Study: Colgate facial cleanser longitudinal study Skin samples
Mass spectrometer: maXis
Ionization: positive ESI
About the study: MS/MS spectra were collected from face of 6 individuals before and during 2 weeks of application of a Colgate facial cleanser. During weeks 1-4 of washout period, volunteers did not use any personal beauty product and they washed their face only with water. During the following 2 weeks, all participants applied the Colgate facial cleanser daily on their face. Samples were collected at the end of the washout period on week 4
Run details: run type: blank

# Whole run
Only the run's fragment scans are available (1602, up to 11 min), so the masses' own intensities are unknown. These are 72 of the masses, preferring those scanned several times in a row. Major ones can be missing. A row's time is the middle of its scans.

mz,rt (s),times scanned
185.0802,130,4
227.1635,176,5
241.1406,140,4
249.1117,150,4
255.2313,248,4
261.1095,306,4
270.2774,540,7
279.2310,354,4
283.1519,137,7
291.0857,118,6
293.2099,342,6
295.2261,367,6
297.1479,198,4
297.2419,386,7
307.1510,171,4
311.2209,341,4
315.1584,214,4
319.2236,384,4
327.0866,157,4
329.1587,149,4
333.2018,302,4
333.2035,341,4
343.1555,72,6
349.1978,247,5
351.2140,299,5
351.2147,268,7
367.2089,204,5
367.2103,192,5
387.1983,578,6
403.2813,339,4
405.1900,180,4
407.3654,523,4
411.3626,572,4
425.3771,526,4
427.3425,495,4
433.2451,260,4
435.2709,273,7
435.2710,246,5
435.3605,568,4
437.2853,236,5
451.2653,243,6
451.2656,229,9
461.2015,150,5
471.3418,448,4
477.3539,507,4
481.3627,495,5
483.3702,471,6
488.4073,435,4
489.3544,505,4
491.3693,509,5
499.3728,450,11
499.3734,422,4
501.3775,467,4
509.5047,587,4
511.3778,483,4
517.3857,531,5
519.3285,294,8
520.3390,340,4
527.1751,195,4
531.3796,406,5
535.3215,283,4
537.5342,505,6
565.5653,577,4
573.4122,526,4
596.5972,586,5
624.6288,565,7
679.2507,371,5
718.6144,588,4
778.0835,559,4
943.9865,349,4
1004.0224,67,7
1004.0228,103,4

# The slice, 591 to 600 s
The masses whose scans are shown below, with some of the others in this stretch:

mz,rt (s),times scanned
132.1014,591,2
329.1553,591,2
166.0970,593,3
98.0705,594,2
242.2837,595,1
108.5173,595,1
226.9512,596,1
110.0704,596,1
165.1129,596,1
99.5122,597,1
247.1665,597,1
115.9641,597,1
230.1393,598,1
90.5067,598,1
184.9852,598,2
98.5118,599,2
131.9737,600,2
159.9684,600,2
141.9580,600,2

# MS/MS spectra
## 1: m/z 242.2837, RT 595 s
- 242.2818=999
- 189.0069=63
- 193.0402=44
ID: Composition C16H36N+; not identified further. This scan alone may not settle the call.

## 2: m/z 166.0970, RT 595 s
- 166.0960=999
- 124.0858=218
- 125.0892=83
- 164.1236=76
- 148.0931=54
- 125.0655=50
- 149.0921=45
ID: Tentative composition C8H12N3O+.

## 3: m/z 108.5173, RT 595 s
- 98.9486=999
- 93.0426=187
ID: Likely inorganic or metal-containing ion. This scan alone may not settle the call.

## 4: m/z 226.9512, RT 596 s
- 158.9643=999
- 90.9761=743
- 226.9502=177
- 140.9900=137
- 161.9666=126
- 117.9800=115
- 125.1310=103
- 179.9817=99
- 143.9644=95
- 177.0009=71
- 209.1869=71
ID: Likely salt cluster ion.

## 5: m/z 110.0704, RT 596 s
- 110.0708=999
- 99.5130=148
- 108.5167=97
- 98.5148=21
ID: Composition C5H8N3+; not identified further. This scan alone may not settle the call.

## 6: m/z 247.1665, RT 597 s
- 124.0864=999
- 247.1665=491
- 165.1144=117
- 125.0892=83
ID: Composition C12H19N6+; not identified further. This scan alone may not settle the call.
Peak assignments: 124.0864: C6H10N3+; 165.1144: C8H13N4+ (loss of C4H6N2); 247.1665: C12H19N6+ precursor

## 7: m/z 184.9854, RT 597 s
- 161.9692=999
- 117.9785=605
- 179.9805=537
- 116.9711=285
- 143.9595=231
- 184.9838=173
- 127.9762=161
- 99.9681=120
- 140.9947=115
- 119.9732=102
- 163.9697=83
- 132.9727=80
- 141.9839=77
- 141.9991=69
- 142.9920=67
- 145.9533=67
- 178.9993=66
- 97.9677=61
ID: Likely inorganic or metal-containing ion.

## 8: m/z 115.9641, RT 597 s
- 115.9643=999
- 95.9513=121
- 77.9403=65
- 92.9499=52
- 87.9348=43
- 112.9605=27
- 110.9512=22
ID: Likely inorganic or metal-containing ion. This scan alone may not settle the call.

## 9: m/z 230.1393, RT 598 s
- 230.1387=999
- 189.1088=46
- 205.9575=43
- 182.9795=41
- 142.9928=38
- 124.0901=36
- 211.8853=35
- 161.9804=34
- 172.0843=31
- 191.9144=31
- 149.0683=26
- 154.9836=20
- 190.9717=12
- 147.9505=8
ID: Tentative composition C12H16N5+. This ion alone may not settle the call.

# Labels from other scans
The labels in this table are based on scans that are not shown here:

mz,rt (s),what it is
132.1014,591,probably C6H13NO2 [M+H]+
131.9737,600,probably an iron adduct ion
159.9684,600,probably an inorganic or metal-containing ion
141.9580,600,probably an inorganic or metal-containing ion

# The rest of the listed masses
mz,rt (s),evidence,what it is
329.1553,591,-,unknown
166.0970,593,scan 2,tentatively C8H12N3O+
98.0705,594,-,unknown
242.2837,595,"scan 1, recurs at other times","probably C16H36N+ (perhaps background, or a peak's tail)"
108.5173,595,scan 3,probably an inorganic or metal-containing ion
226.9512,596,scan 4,probably a salt cluster ion
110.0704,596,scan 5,probably C5H8N3+
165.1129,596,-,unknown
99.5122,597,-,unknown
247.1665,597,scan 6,probably C12H19N6+
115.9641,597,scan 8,probably an inorganic or metal-containing ion
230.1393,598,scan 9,tentatively C12H16N5+
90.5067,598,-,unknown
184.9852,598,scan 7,probably an inorganic or metal-containing ion
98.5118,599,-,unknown